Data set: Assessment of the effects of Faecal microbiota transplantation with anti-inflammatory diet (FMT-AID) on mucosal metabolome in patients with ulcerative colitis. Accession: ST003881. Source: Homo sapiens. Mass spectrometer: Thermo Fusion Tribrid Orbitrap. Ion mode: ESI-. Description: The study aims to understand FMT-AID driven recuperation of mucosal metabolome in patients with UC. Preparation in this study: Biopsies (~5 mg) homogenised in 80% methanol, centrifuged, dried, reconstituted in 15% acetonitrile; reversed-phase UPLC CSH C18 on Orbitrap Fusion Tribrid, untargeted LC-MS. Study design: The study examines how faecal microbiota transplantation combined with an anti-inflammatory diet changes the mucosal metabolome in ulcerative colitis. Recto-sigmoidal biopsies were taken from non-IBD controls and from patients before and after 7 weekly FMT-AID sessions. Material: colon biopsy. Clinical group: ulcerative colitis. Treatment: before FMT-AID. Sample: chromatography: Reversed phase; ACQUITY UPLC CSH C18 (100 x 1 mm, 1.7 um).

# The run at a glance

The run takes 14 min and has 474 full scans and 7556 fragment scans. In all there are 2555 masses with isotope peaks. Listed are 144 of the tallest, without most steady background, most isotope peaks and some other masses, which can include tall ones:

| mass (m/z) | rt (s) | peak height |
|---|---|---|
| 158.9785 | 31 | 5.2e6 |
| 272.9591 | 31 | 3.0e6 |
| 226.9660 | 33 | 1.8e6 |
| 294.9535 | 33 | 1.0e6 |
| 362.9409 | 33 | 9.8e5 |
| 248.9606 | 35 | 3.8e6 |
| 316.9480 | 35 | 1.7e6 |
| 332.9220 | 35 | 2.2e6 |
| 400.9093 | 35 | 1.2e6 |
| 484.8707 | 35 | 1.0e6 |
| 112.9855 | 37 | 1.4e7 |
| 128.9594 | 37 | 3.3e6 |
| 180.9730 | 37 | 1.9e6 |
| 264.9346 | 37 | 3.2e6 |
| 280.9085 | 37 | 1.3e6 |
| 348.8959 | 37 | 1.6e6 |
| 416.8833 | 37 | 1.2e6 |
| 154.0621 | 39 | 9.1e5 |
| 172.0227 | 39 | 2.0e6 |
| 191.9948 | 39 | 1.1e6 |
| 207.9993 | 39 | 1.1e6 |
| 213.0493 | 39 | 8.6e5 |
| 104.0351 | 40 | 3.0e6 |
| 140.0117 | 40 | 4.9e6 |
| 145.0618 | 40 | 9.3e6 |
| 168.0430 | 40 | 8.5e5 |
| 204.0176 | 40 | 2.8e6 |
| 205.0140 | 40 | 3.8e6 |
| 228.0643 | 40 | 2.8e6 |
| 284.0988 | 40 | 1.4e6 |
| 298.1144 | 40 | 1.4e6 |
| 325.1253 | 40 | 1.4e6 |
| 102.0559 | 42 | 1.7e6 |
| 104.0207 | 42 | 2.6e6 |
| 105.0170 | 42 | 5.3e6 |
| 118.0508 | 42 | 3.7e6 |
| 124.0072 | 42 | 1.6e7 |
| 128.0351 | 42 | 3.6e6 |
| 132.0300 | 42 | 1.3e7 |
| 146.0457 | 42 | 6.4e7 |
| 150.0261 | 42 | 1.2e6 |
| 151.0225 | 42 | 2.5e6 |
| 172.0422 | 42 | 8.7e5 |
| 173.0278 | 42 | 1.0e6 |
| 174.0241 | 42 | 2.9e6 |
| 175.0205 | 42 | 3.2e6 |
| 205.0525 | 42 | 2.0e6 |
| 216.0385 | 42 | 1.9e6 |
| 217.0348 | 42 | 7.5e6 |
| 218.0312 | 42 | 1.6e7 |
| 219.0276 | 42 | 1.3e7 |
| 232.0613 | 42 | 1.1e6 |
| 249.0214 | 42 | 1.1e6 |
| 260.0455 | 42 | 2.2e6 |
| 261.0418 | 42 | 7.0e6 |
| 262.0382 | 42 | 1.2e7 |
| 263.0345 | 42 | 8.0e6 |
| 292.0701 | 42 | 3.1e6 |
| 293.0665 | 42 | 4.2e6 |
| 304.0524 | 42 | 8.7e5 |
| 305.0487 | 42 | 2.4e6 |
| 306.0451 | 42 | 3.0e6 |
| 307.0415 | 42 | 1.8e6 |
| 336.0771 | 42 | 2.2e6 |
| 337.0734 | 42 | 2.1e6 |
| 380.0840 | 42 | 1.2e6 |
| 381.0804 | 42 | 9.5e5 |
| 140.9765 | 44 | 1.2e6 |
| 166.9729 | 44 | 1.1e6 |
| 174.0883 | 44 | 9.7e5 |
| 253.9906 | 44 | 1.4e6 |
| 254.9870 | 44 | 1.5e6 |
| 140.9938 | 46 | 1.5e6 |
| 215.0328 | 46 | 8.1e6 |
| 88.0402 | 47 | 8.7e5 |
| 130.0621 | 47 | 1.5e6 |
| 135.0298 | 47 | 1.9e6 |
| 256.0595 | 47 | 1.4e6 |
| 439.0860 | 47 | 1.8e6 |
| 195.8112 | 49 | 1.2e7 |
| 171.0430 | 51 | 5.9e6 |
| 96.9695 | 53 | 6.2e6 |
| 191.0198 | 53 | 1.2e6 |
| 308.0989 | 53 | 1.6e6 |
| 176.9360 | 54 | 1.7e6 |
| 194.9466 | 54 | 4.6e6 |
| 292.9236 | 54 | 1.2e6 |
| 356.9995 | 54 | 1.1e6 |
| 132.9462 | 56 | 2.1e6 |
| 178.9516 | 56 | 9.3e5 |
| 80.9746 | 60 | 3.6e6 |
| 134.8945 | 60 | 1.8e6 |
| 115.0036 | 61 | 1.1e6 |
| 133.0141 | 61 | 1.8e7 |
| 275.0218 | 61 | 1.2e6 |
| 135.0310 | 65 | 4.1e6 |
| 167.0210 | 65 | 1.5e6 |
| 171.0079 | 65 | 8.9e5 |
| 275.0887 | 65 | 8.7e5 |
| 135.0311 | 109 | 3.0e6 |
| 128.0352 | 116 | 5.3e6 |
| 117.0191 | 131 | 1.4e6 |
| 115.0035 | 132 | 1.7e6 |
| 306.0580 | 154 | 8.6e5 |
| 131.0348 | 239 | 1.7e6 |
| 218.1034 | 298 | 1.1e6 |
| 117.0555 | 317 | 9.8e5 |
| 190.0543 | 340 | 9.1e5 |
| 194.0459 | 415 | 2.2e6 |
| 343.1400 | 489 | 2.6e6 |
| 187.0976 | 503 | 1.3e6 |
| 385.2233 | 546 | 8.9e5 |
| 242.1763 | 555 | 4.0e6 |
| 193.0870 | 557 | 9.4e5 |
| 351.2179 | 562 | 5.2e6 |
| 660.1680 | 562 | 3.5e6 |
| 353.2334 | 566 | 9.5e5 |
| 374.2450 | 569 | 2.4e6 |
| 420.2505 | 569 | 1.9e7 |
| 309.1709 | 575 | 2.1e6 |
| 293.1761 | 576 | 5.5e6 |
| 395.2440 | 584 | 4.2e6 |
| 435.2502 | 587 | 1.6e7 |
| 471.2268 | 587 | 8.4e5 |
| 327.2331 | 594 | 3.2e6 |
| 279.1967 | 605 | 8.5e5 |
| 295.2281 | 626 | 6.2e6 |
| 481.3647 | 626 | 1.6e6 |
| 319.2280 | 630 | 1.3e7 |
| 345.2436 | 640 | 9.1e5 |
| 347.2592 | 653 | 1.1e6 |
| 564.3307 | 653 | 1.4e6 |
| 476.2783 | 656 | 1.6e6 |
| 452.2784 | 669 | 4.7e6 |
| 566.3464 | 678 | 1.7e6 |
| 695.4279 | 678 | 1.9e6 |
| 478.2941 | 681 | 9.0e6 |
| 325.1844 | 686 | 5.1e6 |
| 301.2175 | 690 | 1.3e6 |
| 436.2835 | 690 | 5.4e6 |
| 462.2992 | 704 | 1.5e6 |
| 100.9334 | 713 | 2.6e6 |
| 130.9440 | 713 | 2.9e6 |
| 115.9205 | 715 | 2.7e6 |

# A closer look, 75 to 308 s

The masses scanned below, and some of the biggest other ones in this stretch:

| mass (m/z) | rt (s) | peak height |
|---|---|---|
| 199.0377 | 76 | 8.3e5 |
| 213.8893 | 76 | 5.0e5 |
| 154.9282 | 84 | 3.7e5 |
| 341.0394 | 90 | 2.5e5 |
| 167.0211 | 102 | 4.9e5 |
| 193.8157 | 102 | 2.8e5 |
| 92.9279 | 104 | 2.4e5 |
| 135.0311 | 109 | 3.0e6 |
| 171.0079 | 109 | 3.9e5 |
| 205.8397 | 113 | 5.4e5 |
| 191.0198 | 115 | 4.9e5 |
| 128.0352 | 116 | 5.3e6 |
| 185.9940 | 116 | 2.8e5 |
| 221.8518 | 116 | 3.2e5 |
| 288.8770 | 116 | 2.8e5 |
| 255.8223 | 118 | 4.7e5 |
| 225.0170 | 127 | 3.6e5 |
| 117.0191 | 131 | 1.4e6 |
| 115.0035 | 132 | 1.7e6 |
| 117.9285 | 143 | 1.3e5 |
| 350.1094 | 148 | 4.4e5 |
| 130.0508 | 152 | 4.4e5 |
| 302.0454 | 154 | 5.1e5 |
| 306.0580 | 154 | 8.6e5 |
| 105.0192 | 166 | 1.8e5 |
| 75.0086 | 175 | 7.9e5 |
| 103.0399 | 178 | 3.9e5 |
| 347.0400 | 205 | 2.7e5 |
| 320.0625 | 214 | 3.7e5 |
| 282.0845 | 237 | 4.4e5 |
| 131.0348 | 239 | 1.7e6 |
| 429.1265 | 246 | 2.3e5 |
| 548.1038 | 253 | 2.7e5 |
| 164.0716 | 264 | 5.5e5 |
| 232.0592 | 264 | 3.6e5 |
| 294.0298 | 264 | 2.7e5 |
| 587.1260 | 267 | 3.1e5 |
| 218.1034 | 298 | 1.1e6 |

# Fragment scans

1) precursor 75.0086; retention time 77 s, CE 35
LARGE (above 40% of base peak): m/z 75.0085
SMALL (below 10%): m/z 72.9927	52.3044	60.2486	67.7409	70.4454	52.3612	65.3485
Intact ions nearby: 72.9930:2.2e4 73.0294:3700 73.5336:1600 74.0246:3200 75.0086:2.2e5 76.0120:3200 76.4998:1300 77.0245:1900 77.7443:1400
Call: Ion formula C2H3O3-; adduct and structure open. A better scan would help confirm this.

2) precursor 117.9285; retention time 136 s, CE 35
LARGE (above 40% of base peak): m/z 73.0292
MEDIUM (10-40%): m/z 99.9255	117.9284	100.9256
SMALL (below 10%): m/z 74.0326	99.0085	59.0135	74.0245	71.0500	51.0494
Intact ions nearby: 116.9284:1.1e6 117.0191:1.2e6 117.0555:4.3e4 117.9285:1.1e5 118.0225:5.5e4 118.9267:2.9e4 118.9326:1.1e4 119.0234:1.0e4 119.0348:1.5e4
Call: Likely inorganic or metal-containing ion. A better scan would help confirm this. Confidence 0.78.

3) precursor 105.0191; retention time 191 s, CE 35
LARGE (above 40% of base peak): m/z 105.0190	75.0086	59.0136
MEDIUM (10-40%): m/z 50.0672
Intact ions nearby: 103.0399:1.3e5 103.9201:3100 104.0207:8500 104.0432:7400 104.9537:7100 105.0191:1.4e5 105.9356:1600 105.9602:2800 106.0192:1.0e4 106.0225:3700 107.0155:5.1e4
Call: Ion formula C3H5O4-; adduct and structure open. Confidence 0.91.
Fragment ions: 59.0136 = C2H3O2- (CH2O2 lost); 75.0086 = C2H3O3- (CH2O lost); 105.0190 = precursor

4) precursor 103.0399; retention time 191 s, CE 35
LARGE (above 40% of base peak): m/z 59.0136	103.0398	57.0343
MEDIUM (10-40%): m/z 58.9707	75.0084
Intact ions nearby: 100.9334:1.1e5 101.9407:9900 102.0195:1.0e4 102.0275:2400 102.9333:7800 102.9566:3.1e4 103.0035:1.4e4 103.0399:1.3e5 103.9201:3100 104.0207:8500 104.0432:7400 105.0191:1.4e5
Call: Ion formula C4H7O3-; adduct and structure open. Confidence 0.99.
Fragment ions: 57.0343 = C3H5O- (CH2O2 lost); 59.0136 = C2H3O2- (C2H4O lost); 75.0084 = C2H3O3- (C2H4 lost); 103.0398 = precursor

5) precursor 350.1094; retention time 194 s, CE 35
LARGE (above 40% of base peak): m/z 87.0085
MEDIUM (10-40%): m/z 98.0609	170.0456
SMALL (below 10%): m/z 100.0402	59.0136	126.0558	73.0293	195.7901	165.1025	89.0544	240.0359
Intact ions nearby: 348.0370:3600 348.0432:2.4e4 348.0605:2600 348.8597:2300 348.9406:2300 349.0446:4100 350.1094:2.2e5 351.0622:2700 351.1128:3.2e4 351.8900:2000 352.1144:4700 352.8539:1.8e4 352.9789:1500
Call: Ion C13H20NO10-, likely [M-H]- of C13H21NO10; structure open. Confidence 0.96. Class: Organooxygen compounds.
Fragment ions: 87.0085 = C3H3O3-; 98.0609 = C5H8NO-; 170.0456 = C7H8NO4-
Chance of each structure for C13H21NO10 [M-H]-: N-Acetyl-9-O-acetylneuraminic acid, CC(=O)NC1C(O)CC(O)(C(=O)O)OC1C(O)C(O)COC(C)=O (47%); 7-O-Acetyl-N-acetylneuraminic acid, CC(=O)NC1C(O)CC(O)(C(=O)O)OC1C(OC(C)=O)C(O)CO (10%); CC(=O)NC(C(O)CC(=O)C(=O)O)C(O)C(O)C(O)COC(C)=O (5%); CC(=O)NC1C(O)CC(O)(C(=O)O)OC1C(O)C(CO)OC(C)=O (4%); CC(=O)NC1C(OC(C)=O)CC(O)(C(=O)O)OC1C(O)C(O)CO (3%); something else (31%)

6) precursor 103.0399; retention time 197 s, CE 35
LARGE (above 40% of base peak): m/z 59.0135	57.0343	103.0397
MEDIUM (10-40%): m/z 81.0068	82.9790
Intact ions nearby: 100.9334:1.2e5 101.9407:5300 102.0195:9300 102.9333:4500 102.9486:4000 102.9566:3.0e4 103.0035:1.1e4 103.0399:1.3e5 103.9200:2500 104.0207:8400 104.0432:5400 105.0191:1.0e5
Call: Ion formula C4H7O3-; adduct and structure open. Confidence 1.00.
Fragment ions: 57.0343 = C3H5O- (CH2O2 lost); 59.0135 = C2H3O2- (C2H4O lost); 103.0397 = precursor

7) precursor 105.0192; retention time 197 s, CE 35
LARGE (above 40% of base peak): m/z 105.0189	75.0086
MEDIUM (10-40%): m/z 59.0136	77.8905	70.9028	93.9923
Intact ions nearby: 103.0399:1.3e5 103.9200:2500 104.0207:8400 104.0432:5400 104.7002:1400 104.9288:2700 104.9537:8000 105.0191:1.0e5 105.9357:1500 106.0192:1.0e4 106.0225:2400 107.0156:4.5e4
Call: Ion formula C3H5O4-; adduct and structure open. Confidence 0.92.
Fragment ions: 59.0136 = C2H3O2- (CH2O2 lost); 75.0086 = C2H3O3- (CH2O lost); 105.0189 = precursor

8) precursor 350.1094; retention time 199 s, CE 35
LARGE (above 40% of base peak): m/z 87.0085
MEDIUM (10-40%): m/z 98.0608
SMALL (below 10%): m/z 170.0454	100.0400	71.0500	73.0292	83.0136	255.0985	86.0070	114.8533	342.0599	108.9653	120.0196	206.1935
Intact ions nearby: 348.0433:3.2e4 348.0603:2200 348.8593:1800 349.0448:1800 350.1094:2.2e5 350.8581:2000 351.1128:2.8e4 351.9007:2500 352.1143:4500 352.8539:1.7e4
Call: Ion C13H20NO10-, likely [M-H]- of C13H21NO10; structure open. Confidence 0.95. Class: Organooxygen compounds.
Fragment ions: 87.0085 = C3H3O3-; 98.0608 = C5H8NO-; 170.0454 = C7H8NO4-
Chance of each structure for C13H21NO10 [M-H]-: N-Acetyl-9-O-acetylneuraminic acid, CC(=O)NC1C(O)CC(O)(C(=O)O)OC1C(O)C(O)COC(C)=O (47%); 7-O-Acetyl-N-acetylneuraminic acid, CC(=O)NC1C(O)CC(O)(C(=O)O)OC1C(OC(C)=O)C(O)CO (10%); CC(=O)NC(C(O)CC(=O)C(=O)O)C(O)C(O)C(O)COC(C)=O (5%); CC(=O)NC1C(O)CC(O)(C(=O)O)OC1C(O)C(CO)OC(C)=O (4%); CC(=O)NC1C(OC(C)=O)CC(O)(C(=O)O)OC1C(O)C(O)CO (3%); something else (31%)

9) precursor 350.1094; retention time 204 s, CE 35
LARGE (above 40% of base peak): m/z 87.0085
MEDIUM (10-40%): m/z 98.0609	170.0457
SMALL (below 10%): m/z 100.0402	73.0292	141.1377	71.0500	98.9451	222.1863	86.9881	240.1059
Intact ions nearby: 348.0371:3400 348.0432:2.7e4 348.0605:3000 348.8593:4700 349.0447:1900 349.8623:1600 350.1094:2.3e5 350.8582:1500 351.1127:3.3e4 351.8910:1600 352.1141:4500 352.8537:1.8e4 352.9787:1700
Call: Ion C13H20NO10-, likely [M-H]- of C13H21NO10; structure open. Confidence 0.96.
Fragment ions: 87.0085 = C3H3O3-; 98.0609 = C5H8NO-; 170.0457 = C7H8NO4-
Chance of each structure for C13H21NO10 [M-H]-: N-Acetyl-9-O-acetylneuraminic acid, CC(=O)NC1C(O)CC(O)(C(=O)O)OC1C(O)C(O)COC(C)=O (47%); 7-O-Acetyl-N-acetylneuraminic acid, CC(=O)NC1C(O)CC(O)(C(=O)O)OC1C(OC(C)=O)C(O)CO (10%); CC(=O)NC(C(O)CC(=O)C(=O)O)C(O)C(O)C(O)COC(C)=O (5%); CC(=O)NC1C(O)CC(O)(C(=O)O)OC1C(O)C(CO)OC(C)=O (4%); CC(=O)NC1C(OC(C)=O)CC(O)(C(=O)O)OC1C(O)C(O)CO (3%); something else (31%)

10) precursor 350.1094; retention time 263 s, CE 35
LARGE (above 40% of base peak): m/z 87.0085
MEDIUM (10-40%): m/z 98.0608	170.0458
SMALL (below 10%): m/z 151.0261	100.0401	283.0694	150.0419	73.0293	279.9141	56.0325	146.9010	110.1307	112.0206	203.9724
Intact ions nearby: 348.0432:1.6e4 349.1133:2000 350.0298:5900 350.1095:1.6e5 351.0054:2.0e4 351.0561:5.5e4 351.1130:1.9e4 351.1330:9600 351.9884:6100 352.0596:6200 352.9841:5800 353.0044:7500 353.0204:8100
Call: Ion C13H20NO10-, likely [M-H]- of C13H21NO10; structure open. Confidence 0.95. Class: Organooxygen compounds.
Fragment ions: 87.0085 = C3H3O3-; 98.0608 = C5H8NO-; 170.0458 = C7H8NO4-
Chance of each structure for C13H21NO10 [M-H]-: N-Acetyl-9-O-acetylneuraminic acid, CC(=O)NC1C(O)CC(O)(C(=O)O)OC1C(O)C(O)COC(C)=O (47%); 7-O-Acetyl-N-acetylneuraminic acid, CC(=O)NC1C(O)CC(O)(C(=O)O)OC1C(OC(C)=O)C(O)CO (10%); CC(=O)NC(C(O)CC(=O)C(=O)O)C(O)C(O)C(O)COC(C)=O (5%); CC(=O)NC1C(O)CC(O)(C(=O)O)OC1C(O)C(CO)OC(C)=O (4%); CC(=O)NC1C(OC(C)=O)CC(O)(C(=O)O)OC1C(O)C(O)CO (3%); something else (31%)

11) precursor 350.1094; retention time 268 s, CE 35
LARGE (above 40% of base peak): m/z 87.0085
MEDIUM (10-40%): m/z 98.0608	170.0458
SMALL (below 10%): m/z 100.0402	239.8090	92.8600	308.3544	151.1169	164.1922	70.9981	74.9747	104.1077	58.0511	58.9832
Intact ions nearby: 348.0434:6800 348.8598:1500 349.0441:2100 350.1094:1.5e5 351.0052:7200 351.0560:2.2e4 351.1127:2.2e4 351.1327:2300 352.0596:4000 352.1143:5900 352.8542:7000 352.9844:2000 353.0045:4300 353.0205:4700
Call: Ion C13H20NO10-, likely [M-H]- of C13H21NO10; structure open. Confidence 0.95. Class: Organooxygen compounds.
Fragment ions: 87.0085 = C3H3O3-; 98.0608 = C5H8NO-; 170.0458 = C7H8NO4-
Chance of each structure for C13H21NO10 [M-H]-: N-Acetyl-9-O-acetylneuraminic acid, CC(=O)NC1C(O)CC(O)(C(=O)O)OC1C(O)C(O)COC(C)=O (47%); 7-O-Acetyl-N-acetylneuraminic acid, CC(=O)NC1C(O)CC(O)(C(=O)O)OC1C(OC(C)=O)C(O)CO (10%); CC(=O)NC(C(O)CC(=O)C(=O)O)C(O)C(O)C(O)COC(C)=O (5%); CC(=O)NC1C(O)CC(O)(C(=O)O)OC1C(O)C(CO)OC(C)=O (4%); CC(=O)NC1C(OC(C)=O)CC(O)(C(=O)O)OC1C(O)C(O)CO (3%); something else (31%)

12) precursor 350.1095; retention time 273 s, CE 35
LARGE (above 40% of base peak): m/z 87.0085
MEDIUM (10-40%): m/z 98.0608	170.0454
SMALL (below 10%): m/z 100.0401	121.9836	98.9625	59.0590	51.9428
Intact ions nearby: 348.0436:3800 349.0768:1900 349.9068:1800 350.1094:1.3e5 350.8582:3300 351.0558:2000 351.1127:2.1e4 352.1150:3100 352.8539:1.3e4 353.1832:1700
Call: Ion C13H20NO10-, likely [M-H]- of C13H21NO10; structure open. Confidence 0.96. Class: Organooxygen compounds.
Fragment ions: 87.0085 = C3H3O3-; 98.0608 = C5H8NO-; 100.0401 = C4H6NO2-; 170.0454 = C7H8NO4-
Chance of each structure for C13H21NO10 [M-H]-: N-Acetyl-9-O-acetylneuraminic acid, CC(=O)NC1C(O)CC(O)(C(=O)O)OC1C(O)C(O)COC(C)=O (47%); 7-O-Acetyl-N-acetylneuraminic acid, CC(=O)NC1C(O)CC(O)(C(=O)O)OC1C(OC(C)=O)C(O)CO (10%); CC(=O)NC(C(O)CC(=O)C(=O)O)C(O)C(O)C(O)COC(C)=O (5%); CC(=O)NC1C(O)CC(O)(C(=O)O)OC1C(O)C(CO)OC(C)=O (4%); CC(=O)NC1C(OC(C)=O)CC(O)(C(=O)O)OC1C(O)C(O)CO (3%); something else (31%)

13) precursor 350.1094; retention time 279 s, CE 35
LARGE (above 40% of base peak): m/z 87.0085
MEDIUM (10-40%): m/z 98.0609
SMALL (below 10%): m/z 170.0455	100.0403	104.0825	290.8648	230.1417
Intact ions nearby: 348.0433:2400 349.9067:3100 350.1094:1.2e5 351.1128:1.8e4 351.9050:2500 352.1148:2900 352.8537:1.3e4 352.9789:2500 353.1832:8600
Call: Ion C13H20NO10-, likely [M-H]- of C13H21NO10; structure open. Confidence 0.96. Class: Organooxygen compounds.
Fragment ions: 87.0085 = C3H3O3-; 98.0609 = C5H8NO-; 170.0455 = C7H8NO4-
Chance of each structure for C13H21NO10 [M-H]-: N-Acetyl-9-O-acetylneuraminic acid, CC(=O)NC1C(O)CC(O)(C(=O)O)OC1C(O)C(O)COC(C)=O (47%); 7-O-Acetyl-N-acetylneuraminic acid, CC(=O)NC1C(O)CC(O)(C(=O)O)OC1C(OC(C)=O)C(O)CO (10%); CC(=O)NC(C(O)CC(=O)C(=O)O)C(O)C(O)C(O)COC(C)=O (5%); CC(=O)NC1C(O)CC(O)(C(=O)O)OC1C(O)C(CO)OC(C)=O (4%); CC(=O)NC1C(OC(C)=O)CC(O)(C(=O)O)OC1C(O)C(O)CO (3%); something else (31%)

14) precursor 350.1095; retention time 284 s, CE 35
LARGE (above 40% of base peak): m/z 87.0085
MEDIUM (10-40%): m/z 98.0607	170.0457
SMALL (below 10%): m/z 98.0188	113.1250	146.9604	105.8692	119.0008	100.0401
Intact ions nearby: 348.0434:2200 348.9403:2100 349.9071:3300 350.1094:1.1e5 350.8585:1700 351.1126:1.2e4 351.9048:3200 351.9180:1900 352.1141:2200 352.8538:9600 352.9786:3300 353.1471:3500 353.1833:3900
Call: Ion C13H20NO10-, likely [M-H]- of C13H21NO10; structure open. Confidence 0.95. Class: Organooxygen compounds.
Fragment ions: 87.0085 = C3H3O3-; 98.0607 = C5H8NO-; 170.0457 = C7H8NO4-
Chance of each structure for C13H21NO10 [M-H]-: N-Acetyl-9-O-acetylneuraminic acid, CC(=O)NC1C(O)CC(O)(C(=O)O)OC1C(O)C(O)COC(C)=O (47%); 7-O-Acetyl-N-acetylneuraminic acid, CC(=O)NC1C(O)CC(O)(C(=O)O)OC1C(OC(C)=O)C(O)CO (10%); CC(=O)NC(C(O)CC(=O)C(=O)O)C(O)C(O)C(O)COC(C)=O (5%); CC(=O)NC1C(O)CC(O)(C(=O)O)OC1C(O)C(CO)OC(C)=O (4%); CC(=O)NC1C(OC(C)=O)CC(O)(C(=O)O)OC1C(O)C(O)CO (3%); something else (31%)

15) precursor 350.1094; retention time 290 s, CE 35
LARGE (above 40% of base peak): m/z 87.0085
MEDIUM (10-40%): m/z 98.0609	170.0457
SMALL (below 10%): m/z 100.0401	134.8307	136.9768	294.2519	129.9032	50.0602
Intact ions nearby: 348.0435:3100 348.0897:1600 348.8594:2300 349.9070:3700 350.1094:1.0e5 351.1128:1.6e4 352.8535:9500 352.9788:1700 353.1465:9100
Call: Ion C13H20NO10-, likely [M-H]- of C13H21NO10; structure open. Confidence 0.95.
Fragment ions: 87.0085 = C3H3O3-; 98.0609 = C5H8NO-; 170.0457 = C7H8NO4-
Chance of each structure for C13H21NO10 [M-H]-: N-Acetyl-9-O-acetylneuraminic acid, CC(=O)NC1C(O)CC(O)(C(=O)O)OC1C(O)C(O)COC(C)=O (47%); 7-O-Acetyl-N-acetylneuraminic acid, CC(=O)NC1C(O)CC(O)(C(=O)O)OC1C(OC(C)=O)C(O)CO (10%); CC(=O)NC(C(O)CC(=O)C(=O)O)C(O)C(O)C(O)COC(C)=O (5%); CC(=O)NC1C(O)CC(O)(C(=O)O)OC1C(O)C(CO)OC(C)=O (4%); CC(=O)NC1C(OC(C)=O)CC(O)(C(=O)O)OC1C(O)C(O)CO (3%); something else (31%)

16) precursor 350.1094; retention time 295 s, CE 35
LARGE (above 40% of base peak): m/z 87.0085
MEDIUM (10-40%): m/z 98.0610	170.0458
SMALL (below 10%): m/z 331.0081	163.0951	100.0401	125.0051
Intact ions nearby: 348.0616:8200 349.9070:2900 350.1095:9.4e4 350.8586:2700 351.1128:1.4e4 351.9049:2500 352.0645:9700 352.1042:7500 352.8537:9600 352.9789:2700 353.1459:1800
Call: Ion C13H20NO10-, likely [M-H]- of C13H21NO10; structure open. Confidence 0.96. Class: Organooxygen compounds.
Fragment ions: 87.0085 = C3H3O3-; 98.0610 = C5H8NO-; 170.0458 = C7H8NO4-
Chance of each structure for C13H21NO10 [M-H]-: N-Acetyl-9-O-acetylneuraminic acid, CC(=O)NC1C(O)CC(O)(C(=O)O)OC1C(O)C(O)COC(C)=O (47%); 7-O-Acetyl-N-acetylneuraminic acid, CC(=O)NC1C(O)CC(O)(C(=O)O)OC1C(OC(C)=O)C(O)CO (10%); CC(=O)NC(C(O)CC(=O)C(=O)O)C(O)C(O)C(O)COC(C)=O (5%); CC(=O)NC1C(O)CC(O)(C(=O)O)OC1C(O)C(CO)OC(C)=O (4%); CC(=O)NC1C(OC(C)=O)CC(O)(C(=O)O)OC1C(O)C(O)CO (3%); something else (31%)

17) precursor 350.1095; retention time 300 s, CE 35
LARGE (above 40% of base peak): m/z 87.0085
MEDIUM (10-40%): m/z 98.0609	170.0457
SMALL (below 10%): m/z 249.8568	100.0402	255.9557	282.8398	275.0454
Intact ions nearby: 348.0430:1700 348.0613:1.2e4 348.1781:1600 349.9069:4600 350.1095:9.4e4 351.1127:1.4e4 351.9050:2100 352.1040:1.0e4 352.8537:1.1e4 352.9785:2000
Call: Ion C13H20NO10-, likely [M-H]- of C13H21NO10; structure open. Confidence 0.95. Class: Organooxygen compounds.
Fragment ions: 87.0085 = C3H3O3-; 98.0609 = C5H8NO-; 170.0457 = C7H8NO4-
Chance of each structure for C13H21NO10 [M-H]-: N-Acetyl-9-O-acetylneuraminic acid, CC(=O)NC1C(O)CC(O)(C(=O)O)OC1C(O)C(O)COC(C)=O (47%); 7-O-Acetyl-N-acetylneuraminic acid, CC(=O)NC1C(O)CC(O)(C(=O)O)OC1C(OC(C)=O)C(O)CO (10%); CC(=O)NC(C(O)CC(=O)C(=O)O)C(O)C(O)C(O)COC(C)=O (5%); CC(=O)NC1C(O)CC(O)(C(=O)O)OC1C(O)C(CO)OC(C)=O (4%); CC(=O)NC1C(OC(C)=O)CC(O)(C(=O)O)OC1C(O)C(O)CO (3%); something else (31%)

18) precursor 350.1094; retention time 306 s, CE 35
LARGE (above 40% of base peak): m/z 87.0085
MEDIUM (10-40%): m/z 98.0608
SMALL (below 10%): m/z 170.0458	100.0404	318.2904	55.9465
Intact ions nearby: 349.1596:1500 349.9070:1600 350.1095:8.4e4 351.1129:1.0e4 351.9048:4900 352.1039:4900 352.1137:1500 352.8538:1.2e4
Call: Ion C13H20NO10-, likely [M-H]- of C13H21NO10; structure open. Confidence 0.96. Class: Organooxygen compounds.
Fragment ions: 87.0085 = C3H3O3-; 98.0608 = C5H8NO-; 170.0458 = C7H8NO4-
Chance of each structure for C13H21NO10 [M-H]-: N-Acetyl-9-O-acetylneuraminic acid, CC(=O)NC1C(O)CC(O)(C(=O)O)OC1C(O)C(O)COC(C)=O (47%); 7-O-Acetyl-N-acetylneuraminic acid, CC(=O)NC1C(O)CC(O)(C(=O)O)OC1C(OC(C)=O)C(O)CO (10%); CC(=O)NC(C(O)CC(=O)C(=O)O)C(O)C(O)C(O)COC(C)=O (5%); CC(=O)NC1C(O)CC(O)(C(=O)O)OC1C(O)C(CO)OC(C)=O (4%); CC(=O)NC1C(OC(C)=O)CC(O)(C(=O)O)OC1C(O)C(O)CO (3%); something else (31%)

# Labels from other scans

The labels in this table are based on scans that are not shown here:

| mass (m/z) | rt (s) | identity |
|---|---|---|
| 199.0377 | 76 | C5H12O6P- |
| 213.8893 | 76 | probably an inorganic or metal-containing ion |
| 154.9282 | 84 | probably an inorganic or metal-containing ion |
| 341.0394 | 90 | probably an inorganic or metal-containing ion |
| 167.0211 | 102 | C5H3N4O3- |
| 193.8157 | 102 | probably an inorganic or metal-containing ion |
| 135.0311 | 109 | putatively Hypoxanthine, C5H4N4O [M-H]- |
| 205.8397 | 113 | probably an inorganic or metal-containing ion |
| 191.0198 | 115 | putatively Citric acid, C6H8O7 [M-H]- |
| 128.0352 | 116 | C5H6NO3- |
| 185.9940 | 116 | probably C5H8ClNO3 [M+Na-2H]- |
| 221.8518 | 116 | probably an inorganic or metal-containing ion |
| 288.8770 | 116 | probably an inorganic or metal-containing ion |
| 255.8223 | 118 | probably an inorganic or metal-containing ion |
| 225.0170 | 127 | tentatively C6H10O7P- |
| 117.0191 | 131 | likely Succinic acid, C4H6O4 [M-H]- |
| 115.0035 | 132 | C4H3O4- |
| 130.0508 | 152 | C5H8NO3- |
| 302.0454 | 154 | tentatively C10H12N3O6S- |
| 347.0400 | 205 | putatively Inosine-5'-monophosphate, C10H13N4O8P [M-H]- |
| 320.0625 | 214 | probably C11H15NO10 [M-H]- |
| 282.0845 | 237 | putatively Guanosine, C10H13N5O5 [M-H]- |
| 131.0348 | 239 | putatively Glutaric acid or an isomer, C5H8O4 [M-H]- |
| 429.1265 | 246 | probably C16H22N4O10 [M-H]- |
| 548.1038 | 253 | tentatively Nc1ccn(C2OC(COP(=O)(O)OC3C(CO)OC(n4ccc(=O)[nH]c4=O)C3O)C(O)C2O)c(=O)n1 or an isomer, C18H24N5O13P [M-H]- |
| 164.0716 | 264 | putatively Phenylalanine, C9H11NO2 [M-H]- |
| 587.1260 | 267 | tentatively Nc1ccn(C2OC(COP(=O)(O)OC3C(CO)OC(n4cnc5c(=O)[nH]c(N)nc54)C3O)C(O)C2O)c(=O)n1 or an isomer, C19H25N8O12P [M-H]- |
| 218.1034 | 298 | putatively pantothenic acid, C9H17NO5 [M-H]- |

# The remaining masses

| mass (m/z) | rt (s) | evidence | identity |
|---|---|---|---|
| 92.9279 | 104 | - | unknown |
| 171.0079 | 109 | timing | probably [M+Cl]- of the molecule that gives 135.0311 (putatively Hypoxanthine) |
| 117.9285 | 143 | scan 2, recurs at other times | probably an inorganic or metal-containing ion (perhaps background, or a peak's tail) |
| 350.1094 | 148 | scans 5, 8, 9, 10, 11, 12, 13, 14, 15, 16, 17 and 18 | probably C13H21NO10 [M-H]- |
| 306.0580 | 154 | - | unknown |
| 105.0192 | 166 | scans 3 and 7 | C3H5O4- |
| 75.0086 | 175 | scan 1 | probably C2H3O3- |
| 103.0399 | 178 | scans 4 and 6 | C4H7O3- |
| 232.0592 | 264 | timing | probably [M-H+HCOONa]- of the molecule that gives 164.0716 (putatively Phenylalanine) |
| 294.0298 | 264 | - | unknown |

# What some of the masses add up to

- At 109 s, 2 masses probably come from one molecule, putatively Hypoxanthine (C5H4N4O): 135.0311 [M-H]- and 171.0079 [M+Cl]-.
- At 264 s, 2 masses probably come from one molecule, putatively Phenylalanine (C9H11NO2): 164.0716 [M-H]- and 232.0592 [M-H+HCOONa]-.